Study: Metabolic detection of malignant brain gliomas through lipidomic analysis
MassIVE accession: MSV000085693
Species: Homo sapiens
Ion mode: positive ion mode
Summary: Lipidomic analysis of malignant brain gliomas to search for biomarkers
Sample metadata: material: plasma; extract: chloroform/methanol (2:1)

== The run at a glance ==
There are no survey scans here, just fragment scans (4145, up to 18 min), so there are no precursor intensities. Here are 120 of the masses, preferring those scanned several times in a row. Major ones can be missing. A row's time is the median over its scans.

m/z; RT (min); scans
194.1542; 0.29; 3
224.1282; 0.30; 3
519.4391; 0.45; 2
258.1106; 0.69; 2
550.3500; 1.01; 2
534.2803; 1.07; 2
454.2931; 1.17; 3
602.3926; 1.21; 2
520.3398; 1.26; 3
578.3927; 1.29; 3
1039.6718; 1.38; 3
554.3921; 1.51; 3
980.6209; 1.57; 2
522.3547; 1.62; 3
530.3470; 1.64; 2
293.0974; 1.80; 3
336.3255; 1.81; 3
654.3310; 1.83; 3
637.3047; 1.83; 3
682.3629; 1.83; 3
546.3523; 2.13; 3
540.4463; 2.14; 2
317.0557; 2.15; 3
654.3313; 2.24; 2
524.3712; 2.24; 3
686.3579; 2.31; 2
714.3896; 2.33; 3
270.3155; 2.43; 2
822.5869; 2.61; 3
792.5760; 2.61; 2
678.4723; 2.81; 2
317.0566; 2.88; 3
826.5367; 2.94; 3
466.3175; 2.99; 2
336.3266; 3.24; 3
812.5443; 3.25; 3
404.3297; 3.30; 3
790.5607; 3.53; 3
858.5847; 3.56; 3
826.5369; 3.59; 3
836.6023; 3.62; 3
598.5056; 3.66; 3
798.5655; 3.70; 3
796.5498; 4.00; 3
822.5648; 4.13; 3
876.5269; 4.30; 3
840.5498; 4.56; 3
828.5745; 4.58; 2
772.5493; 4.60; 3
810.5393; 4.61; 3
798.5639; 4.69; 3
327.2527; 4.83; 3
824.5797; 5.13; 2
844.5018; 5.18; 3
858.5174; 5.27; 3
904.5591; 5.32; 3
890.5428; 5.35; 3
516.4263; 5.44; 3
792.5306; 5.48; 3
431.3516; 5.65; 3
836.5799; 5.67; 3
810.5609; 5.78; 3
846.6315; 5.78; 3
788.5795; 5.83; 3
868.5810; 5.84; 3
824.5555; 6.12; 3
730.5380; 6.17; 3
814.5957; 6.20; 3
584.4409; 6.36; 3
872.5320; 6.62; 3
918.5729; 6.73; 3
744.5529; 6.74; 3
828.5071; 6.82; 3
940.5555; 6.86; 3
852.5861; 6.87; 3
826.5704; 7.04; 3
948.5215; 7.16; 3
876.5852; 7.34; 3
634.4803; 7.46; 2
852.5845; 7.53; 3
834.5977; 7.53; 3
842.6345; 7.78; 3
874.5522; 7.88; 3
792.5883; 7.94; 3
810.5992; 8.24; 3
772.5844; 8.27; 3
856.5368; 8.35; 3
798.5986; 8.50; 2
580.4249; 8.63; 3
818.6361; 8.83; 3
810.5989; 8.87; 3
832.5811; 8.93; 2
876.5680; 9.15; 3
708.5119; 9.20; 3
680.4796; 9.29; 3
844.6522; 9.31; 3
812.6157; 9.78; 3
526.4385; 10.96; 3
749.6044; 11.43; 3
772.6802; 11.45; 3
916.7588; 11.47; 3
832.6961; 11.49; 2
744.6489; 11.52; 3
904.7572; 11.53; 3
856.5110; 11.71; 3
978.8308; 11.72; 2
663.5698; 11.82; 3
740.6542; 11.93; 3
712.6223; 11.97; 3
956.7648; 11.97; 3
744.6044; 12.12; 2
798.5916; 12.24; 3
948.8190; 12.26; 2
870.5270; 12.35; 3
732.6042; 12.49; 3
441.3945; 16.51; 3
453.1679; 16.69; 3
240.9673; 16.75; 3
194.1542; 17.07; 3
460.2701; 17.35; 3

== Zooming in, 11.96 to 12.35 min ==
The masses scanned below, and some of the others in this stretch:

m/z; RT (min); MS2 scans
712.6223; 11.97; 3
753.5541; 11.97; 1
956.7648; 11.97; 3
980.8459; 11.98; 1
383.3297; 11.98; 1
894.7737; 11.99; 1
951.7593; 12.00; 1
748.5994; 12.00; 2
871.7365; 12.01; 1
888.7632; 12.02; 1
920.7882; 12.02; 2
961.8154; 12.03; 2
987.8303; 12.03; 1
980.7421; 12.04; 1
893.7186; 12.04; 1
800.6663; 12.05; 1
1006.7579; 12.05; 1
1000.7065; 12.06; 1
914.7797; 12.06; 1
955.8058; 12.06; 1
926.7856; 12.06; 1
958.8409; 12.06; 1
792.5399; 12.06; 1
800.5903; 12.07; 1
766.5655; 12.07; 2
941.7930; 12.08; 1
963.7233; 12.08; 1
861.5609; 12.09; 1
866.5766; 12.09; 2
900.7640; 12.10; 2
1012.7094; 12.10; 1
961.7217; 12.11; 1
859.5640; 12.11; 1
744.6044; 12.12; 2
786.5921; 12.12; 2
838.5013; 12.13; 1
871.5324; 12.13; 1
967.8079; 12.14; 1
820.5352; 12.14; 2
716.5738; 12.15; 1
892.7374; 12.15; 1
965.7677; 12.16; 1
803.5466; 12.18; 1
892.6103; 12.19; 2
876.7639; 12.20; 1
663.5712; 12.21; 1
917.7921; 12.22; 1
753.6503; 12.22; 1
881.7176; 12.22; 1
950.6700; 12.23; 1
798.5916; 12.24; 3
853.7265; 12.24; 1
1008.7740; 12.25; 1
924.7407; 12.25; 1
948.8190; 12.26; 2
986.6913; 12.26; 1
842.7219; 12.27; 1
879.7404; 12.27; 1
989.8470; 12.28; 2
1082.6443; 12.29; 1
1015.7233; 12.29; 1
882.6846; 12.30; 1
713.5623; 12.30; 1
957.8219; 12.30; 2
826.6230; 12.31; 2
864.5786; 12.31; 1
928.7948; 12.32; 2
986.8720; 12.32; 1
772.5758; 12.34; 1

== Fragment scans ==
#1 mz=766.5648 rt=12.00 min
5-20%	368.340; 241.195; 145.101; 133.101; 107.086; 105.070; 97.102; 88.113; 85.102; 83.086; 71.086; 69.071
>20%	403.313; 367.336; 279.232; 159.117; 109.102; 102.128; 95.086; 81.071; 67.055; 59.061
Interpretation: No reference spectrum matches. No confident formula. By mass alone: 159.117 C12H15+, 145.101 C11H13+, 133.101 C10H13+, 109.102 C8H13+, 107.086 C8H11+, 105.070 C8H9+, 102.128 C6H16N+, 97.102 C7H13+, 95.086 C7H11+, 88.113 C5H14N+, 85.102 C6H13+, 83.086 C6H11+, 81.071 C6H9+, 71.086 C5H11+, 69.071 C5H9+, 67.055 C5H7+, 59.061 C2H7N2+.

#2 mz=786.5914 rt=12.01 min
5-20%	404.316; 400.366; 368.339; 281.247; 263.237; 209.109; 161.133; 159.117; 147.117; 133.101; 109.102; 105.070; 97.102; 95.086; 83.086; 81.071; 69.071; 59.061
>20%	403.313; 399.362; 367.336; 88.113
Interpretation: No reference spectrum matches. No confident formula. By mass alone: 161.133 C12H17+, 159.117 C12H15+, 147.117 C11H15+, 133.101 C10H13+, 109.102 C8H13+, 105.070 C8H9+, 97.102 C7H13+, 95.086 C7H11+, 88.113 C5H14N+, 83.086 C6H11+, 81.071 C6H9+, 69.071 C5H9+, 59.061 C2H7N2+.

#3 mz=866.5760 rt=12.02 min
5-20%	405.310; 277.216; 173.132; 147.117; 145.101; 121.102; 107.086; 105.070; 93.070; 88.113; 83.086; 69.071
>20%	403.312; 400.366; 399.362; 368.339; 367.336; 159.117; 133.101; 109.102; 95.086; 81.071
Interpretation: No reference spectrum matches. No confident formula. By mass alone: 159.117 C12H15+, 147.117 C11H15+, 145.101 C11H13+, 133.101 C10H13+, 121.102 C9H13+, 109.102 C8H13+, 107.086 C8H11+, 105.070 C8H9+, 95.086 C7H11+, 93.070 C7H9+, 88.113 C5H14N+, 83.086 C6H11+, 81.071 C6H9+, 69.071 C5H9+.

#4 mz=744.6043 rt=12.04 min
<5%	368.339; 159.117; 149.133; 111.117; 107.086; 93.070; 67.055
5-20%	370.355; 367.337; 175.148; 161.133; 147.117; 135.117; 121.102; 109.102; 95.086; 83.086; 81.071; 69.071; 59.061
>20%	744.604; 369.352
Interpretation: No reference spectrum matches. No confident formula. By mass alone: 161.133 C12H17+, 147.117 C11H15+, 135.117 C10H15+, 121.102 C9H13+, 109.102 C8H13+, 95.086 C7H11+, 83.086 C6H11+, 81.071 C6H9+, 69.071 C5H9+, 59.061 C2H7N2+.

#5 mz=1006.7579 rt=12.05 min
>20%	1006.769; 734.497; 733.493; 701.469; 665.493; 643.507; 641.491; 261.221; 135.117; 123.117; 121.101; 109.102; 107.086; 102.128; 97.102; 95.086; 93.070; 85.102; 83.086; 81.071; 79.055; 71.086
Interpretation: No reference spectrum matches. No confident formula. By mass alone: 135.117 C10H15+, 123.117 C9H15+, 121.101 C9H13+, 109.102 C8H13+, 107.086 C8H11+, 102.128 C6H16N+, 97.102 C7H13+, 95.086 C7H11+, 93.070 C7H9+, 85.102 C6H13+, 83.086 C6H11+, 81.071 C6H9+, 79.055 C6H7+, 71.086 C5H11+.

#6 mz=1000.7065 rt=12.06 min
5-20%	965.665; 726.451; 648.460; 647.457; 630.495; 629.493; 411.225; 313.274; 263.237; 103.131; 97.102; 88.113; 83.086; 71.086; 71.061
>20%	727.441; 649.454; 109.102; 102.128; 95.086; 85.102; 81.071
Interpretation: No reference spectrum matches. No confident formula. By mass alone: 109.102 C8H13+, 102.128 C6H16N+, 97.102 C7H13+, 95.086 C7H11+, 88.113 C5H14N+, 85.102 C6H13+, 83.086 C6H11+, 81.071 C6H9+, 71.086 C5H11+, 71.061 C3H7N2+.

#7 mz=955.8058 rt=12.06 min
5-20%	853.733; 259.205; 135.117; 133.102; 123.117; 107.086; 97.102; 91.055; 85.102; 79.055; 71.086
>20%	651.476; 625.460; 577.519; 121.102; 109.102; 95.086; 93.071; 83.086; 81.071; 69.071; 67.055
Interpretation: The ion is C59H107N2O7+. This ion alone may not settle the call. Estimated probability 0.90.
Fragment ions:
853.733: C55H97O6+
259.205: C18H27O+
135.117: C10H15+
133.102: C10H13+
123.117: C9H15+
121.102: C9H13+
109.102: C8H13+
107.086: C8H11+
97.102: C7H13+
95.086: C7H11+
93.071: C7H9+
91.055: C7H7+
85.102: C6H13+
83.086: C6H11+
81.071: C6H9+
79.055: C6H7+
71.086: C5H11+
69.071: C5H9+
67.055: C5H7+

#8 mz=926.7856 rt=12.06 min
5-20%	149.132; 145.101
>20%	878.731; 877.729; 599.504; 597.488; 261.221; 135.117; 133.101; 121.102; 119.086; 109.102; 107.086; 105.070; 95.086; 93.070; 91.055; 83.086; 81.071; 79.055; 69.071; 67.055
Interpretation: Best ion formula, uncertain: C58H104NO7+. Estimated probability 0.52.
Fragment ions:
877.729: C57H97O6+
599.504: C39H67O4+
597.488: C39H65O4+
261.221: C18H29O+
149.132: C11H17+
145.101: C11H13+
135.117: C10H15+
133.101: C10H13+
121.102: C9H13+
119.086: C9H11+
109.102: C8H13+
107.086: C8H11+
105.070: C8H9+
95.086: C7H11+
93.070: C7H9+
91.055: C7H7+
83.086: C6H11+
81.071: C6H9+
79.055: C6H7+
69.071: C5H9+
67.055: C5H7+

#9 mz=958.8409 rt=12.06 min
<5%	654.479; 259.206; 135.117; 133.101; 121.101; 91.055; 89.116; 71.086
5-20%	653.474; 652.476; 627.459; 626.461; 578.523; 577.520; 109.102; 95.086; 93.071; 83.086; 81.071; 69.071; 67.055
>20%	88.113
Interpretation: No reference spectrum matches. No confident formula. By mass alone: 109.102 C8H13+, 95.086 C7H11+, 93.071 C7H9+, 88.113 C5H14N+, 83.086 C6H11+, 81.071 C6H9+, 69.071 C5H9+, 67.055 C5H7+.

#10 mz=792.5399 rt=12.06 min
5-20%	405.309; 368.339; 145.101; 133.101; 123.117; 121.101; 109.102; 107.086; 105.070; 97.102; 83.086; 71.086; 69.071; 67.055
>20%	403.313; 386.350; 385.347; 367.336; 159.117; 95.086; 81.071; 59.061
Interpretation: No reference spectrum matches. No confident formula. By mass alone: 159.117 C12H15+, 145.101 C11H13+, 133.101 C10H13+, 123.117 C9H15+, 121.101 C9H13+, 109.102 C8H13+, 107.086 C8H11+, 105.070 C8H9+, 97.102 C7H13+, 95.086 C7H11+, 83.086 C6H11+, 81.071 C6H9+, 71.086 C5H11+, 69.071 C5H9+, 67.055 C5H7+, 59.061 C2H7N2+.

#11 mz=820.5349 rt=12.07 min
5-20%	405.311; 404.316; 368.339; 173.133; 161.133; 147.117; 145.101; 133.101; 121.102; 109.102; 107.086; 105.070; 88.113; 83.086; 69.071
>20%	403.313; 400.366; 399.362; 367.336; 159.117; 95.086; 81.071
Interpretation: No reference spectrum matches. No confident formula. By mass alone: 161.133 C12H17+, 159.117 C12H15+, 147.117 C11H15+, 145.101 C11H13+, 133.101 C10H13+, 121.102 C9H13+, 109.102 C8H13+, 107.086 C8H11+, 105.070 C8H9+, 95.086 C7H11+, 88.113 C5H14N+, 83.086 C6H11+, 81.071 C6H9+, 69.071 C5H9+.

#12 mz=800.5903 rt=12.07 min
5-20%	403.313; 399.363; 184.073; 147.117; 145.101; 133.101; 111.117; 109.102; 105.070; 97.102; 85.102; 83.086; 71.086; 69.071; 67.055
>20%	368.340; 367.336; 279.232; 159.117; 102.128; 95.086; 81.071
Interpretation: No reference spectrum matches. No confident formula. By mass alone: 159.117 C12H15+, 147.117 C11H15+, 145.101 C11H13+, 133.101 C10H13+, 111.117 C8H15+, 109.102 C8H13+, 105.070 C8H9+, 102.128 C6H16N+, 97.102 C7H13+, 95.086 C7H11+, 85.102 C6H13+, 83.086 C6H11+, 81.071 C6H9+, 71.086 C5H11+, 69.071 C5H9+, 67.055 C5H7+.

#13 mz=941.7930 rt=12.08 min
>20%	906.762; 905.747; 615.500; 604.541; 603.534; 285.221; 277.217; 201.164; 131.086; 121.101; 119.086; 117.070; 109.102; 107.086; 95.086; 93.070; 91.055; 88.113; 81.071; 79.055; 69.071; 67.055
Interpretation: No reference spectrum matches. No confident formula. Losses from the precursor: H2O + NH3 to 906.762. By mass alone: 131.086 C10H11+, 121.101 C9H13+, 119.086 C9H11+, 117.070 C9H9+, 109.102 C8H13+, 107.086 C8H11+, 95.086 C7H11+, 93.070 C7H9+, 91.055 C7H7+, 88.113 C5H14N+, 81.071 C6H9+, 79.055 C6H7+, 69.071 C5H9+, 67.055 C5H7+. Often a marker: 91.055 (benzyl or tropylium); isomers are possible.

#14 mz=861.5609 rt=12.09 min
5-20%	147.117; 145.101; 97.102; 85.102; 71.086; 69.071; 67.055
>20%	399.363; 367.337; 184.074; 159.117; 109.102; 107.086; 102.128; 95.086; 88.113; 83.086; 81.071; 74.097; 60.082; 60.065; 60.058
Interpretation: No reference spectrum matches. No confident formula. By mass alone: 159.117 C12H15+, 147.117 C11H15+, 145.101 C11H13+, 109.102 C8H13+, 107.086 C8H11+, 102.128 C6H16N+, 97.102 C7H13+, 95.086 C7H11+, 88.113 C5H14N+, 85.102 C6H13+, 83.086 C6H11+, 81.071 C6H9+, 74.097 C4H12N+, 71.086 C5H11+, 69.071 C5H9+, 67.055 C5H7+, 60.082 C3H10N+.

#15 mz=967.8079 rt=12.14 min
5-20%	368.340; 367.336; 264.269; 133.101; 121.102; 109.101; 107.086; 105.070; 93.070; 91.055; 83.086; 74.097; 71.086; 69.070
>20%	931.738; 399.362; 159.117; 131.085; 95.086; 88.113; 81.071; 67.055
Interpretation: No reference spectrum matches. No confident formula. By mass alone: 159.117 C12H15+, 133.101 C10H13+, 131.085 C10H11+, 121.102 C9H13+, 109.101 C8H13+, 107.086 C8H11+, 105.070 C8H9+, 95.086 C7H11+, 93.070 C7H9+, 91.055 C7H7+, 88.113 C5H14N+, 83.086 C6H11+, 81.071 C6H9+, 74.097 C4H12N+, 71.086 C5H11+, 69.070 C5H9+, 67.055 C5H7+.

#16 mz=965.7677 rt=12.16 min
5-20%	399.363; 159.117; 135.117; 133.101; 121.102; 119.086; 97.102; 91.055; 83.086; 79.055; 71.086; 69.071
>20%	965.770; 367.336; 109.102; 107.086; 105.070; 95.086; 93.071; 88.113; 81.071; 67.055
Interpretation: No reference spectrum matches. No confident formula. By mass alone: 159.117 C12H15+, 135.117 C10H15+, 133.101 C10H13+, 121.102 C9H13+, 119.086 C9H11+, 109.102 C8H13+, 107.086 C8H11+, 105.070 C8H9+, 97.102 C7H13+, 95.086 C7H11+, 93.071 C7H9+, 91.055 C7H7+, 88.113 C5H14N+, 83.086 C6H11+, 81.071 C6H9+, 79.055 C6H7+, 71.086 C5H11+, 69.071 C5H9+, 67.055 C5H7+. Often a marker: 91.055 (benzyl or tropylium); isomers are possible.

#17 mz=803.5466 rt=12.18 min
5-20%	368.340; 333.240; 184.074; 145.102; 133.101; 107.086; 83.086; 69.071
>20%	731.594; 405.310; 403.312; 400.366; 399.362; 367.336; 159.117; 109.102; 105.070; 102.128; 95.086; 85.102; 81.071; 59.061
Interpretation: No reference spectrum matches. No confident formula. By mass alone: 159.117 C12H15+, 145.102 C11H13+, 133.101 C10H13+, 109.102 C8H13+, 107.086 C8H11+, 105.070 C8H9+, 102.128 C6H16N+, 95.086 C7H11+, 85.102 C6H13+, 83.086 C6H11+, 81.071 C6H9+, 69.071 C5H9+, 59.061 C2H7N2+.

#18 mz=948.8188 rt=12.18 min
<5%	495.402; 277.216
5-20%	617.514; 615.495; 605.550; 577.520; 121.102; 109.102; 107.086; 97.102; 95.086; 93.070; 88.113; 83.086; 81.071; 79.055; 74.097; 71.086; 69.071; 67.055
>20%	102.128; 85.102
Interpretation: Best ion formula, uncertain: C58H110NO8+. This scan alone may not settle the call. Estimated probability 0.76.
Fragment ions:
617.514: C39H69O5+
605.550: C39H73O4+
577.520: C37H69O4+
495.402: C37H51+
277.216: C18H29O2+
121.102: C9H13+
109.102: C8H13+
107.086: C8H11+
97.102: C7H13+
95.086: C7H11+
93.070: C7H9+
85.102: C6H13+
83.086: C6H11+
81.071: C6H9+
79.055: C6H7+
71.086: C5H11+
69.071: C5H9+
67.055: C5H7+

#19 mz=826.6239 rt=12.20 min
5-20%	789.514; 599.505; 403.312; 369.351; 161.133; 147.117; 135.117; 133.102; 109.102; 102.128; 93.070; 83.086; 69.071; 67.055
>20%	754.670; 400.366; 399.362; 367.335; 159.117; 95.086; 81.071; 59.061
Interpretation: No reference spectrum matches. No confident formula. By mass alone: 161.133 C12H17+, 159.117 C12H15+, 147.117 C11H15+, 135.117 C10H15+, 133.102 C10H13+, 109.102 C8H13+, 102.128 C6H16N+, 95.086 C7H11+, 93.070 C7H9+, 83.086 C6H11+, 81.071 C6H9+, 69.071 C5H9+, 67.055 C5H7+, 59.061 C2H7N2+.

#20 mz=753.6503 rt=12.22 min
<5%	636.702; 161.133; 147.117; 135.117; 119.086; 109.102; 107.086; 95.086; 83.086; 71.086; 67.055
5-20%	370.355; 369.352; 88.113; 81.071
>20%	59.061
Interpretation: Best ion formula, uncertain: C48H85N2O4+. This ion alone may not settle the call. Estimated probability 0.62.
Fragment ions:
369.352: C27H45+
147.117: C11H15+
135.117: C10H15+
109.102: C8H13+
95.086: C7H11+
88.113: C5H14N+
81.071: C6H9+
59.061: C2H7N2+

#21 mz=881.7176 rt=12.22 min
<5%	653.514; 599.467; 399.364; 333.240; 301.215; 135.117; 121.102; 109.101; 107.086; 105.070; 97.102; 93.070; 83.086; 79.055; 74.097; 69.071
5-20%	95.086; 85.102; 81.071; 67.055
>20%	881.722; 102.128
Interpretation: Best ion formula, uncertain: C54H98NaO7+. This ion alone may not settle the call.

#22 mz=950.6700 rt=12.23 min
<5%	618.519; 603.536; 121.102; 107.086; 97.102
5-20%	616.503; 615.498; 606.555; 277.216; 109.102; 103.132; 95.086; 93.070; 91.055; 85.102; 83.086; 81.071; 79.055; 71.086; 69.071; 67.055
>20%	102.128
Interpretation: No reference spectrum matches. No confident formula. By mass alone: 109.102 C8H13+, 102.128 C6H16N+, 95.086 C7H11+, 93.070 C7H9+, 91.055 C7H7+, 85.102 C6H13+, 83.086 C6H11+, 81.071 C6H9+, 79.055 C6H7+, 71.086 C5H11+, 69.071 C5H9+, 67.055 C5H7+.

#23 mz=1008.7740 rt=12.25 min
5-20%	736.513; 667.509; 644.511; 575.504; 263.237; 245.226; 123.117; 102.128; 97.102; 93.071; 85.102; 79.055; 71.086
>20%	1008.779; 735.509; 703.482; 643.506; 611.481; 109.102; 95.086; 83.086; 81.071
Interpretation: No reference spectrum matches. No confident formula. By mass alone: 123.117 C9H15+, 109.102 C8H13+, 102.128 C6H16N+, 97.102 C7H13+, 95.086 C7H11+, 93.071 C7H9+, 85.102 C6H13+, 83.086 C6H11+, 81.071 C6H9+, 79.055 C6H7+, 71.086 C5H11+.

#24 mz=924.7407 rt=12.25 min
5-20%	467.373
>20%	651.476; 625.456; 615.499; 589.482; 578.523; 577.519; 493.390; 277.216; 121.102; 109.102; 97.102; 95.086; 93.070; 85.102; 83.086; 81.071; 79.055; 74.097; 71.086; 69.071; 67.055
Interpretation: Best ion formula, uncertain: C61H98NO5+. This ion alone may not settle the call. Estimated probability 0.51.
Fragment ions:
651.476: C45H63O3+
615.499: C39H67O5+
577.519: C37H69O4+
493.390: C30H53O5+
467.373: C28H51O5+
277.216: C18H29O2+
121.102: C9H13+
109.102: C8H13+
97.102: C7H13+
95.086: C7H11+
93.070: C7H9+
85.102: C6H13+
83.086: C6H11+
81.071: C6H9+
79.055: C6H7+
74.097: C4H12N+
71.086: C5H11+
69.071: C5H9+
67.055: C5H7+

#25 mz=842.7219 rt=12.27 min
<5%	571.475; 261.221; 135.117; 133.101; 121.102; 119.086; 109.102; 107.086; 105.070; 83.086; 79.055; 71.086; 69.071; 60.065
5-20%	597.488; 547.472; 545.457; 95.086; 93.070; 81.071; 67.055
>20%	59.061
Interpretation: Best ion formula, uncertain: C53H96NO6+. Much of the strong signal is not assigned to this ion.

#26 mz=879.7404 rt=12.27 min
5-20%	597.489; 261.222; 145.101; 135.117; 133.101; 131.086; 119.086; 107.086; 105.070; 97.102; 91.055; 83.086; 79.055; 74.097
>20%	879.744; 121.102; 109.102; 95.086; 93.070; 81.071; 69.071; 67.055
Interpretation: Best ion formula, uncertain: C57H99O6+. Estimated probability 0.65.
Fragment ions:
879.744: precursor
597.489: C39H65O4+
261.222: C18H29O+
145.101: C11H13+
135.117: C10H15+
133.101: C10H13+
131.086: C10H11+
121.102: C9H13+
119.086: C9H11+
109.102: C8H13+
107.086: C8H11+
105.070: C8H9+
97.102: C7H13+
95.086: C7H11+
93.070: C7H9+
91.055: C7H7+
83.086: C6H11+
81.071: C6H9+
79.055: C6H7+
69.071: C5H9+
67.055: C5H7+

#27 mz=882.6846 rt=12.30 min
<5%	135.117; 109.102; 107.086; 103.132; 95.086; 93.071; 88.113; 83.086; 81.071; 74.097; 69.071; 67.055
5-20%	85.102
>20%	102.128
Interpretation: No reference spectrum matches. No confident formula. By mass alone: 102.128 C6H16N+, 85.102 C6H13+.

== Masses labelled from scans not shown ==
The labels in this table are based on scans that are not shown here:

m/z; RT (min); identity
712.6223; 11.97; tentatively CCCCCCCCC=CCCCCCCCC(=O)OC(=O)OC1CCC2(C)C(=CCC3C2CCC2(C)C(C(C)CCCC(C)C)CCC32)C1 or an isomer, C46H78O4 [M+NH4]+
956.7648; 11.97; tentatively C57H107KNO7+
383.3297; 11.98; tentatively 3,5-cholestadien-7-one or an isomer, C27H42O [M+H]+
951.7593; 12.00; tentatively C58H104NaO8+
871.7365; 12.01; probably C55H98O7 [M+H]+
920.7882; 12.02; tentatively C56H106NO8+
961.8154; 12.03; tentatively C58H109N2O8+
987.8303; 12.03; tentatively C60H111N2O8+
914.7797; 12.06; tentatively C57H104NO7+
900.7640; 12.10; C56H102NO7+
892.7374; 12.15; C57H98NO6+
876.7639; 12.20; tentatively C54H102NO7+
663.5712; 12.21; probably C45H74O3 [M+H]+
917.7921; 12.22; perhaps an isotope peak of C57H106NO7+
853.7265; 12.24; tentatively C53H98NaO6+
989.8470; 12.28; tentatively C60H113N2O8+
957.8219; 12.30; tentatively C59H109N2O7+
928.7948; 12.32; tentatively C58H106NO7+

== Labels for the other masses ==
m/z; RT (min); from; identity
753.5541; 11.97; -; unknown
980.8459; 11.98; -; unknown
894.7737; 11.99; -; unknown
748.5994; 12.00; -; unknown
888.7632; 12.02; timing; probably [M+NH4]+ of the molecule that gives 871.7365 (C55H98O7)
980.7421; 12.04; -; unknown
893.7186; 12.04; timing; probably [M+Na]+ of the molecule that gives 871.7365 (C55H98O7)
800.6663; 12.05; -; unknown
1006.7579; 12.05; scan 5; unknown
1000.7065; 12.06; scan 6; unknown
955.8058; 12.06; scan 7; probably C59H107N2O7+
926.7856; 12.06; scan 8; tentatively C58H104NO7+
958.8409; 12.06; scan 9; unknown
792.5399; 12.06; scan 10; unknown
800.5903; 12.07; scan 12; unknown
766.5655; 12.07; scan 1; unknown
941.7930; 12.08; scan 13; unknown
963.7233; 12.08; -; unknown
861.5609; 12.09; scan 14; unknown
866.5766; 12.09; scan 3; unknown
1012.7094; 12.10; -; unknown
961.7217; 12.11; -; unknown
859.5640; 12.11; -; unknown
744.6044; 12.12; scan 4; unknown
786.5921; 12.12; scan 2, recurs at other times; unknown (perhaps background, or a peak's tail)
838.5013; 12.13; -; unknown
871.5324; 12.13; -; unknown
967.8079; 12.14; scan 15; unknown
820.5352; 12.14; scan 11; unknown
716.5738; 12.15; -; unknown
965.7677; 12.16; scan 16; unknown
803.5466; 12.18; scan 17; unknown
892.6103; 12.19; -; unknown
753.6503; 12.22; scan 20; tentatively C48H85N2O4+
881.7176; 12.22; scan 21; tentatively C54H98NaO7+
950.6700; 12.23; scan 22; unknown
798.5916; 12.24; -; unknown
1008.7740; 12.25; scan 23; unknown
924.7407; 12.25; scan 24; tentatively C61H98NO5+
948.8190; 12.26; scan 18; tentatively C58H110NO8+
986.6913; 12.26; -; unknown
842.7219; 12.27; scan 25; tentatively C53H96NO6+ (the spectrum may be mixed)
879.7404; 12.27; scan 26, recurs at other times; tentatively C57H99O6+ (perhaps background, or a peak's tail)
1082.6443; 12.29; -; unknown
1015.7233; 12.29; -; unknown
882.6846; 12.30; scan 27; unknown
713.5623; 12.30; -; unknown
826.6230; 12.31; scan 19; unknown
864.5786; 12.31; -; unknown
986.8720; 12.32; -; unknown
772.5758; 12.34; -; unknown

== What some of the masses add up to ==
- At 12.01 min, 3 masses probably come from one molecule, C55H98O7: 871.7365 [M+H]+, 893.7186 [M+Na]+ and 888.7632 [M+NH4]+.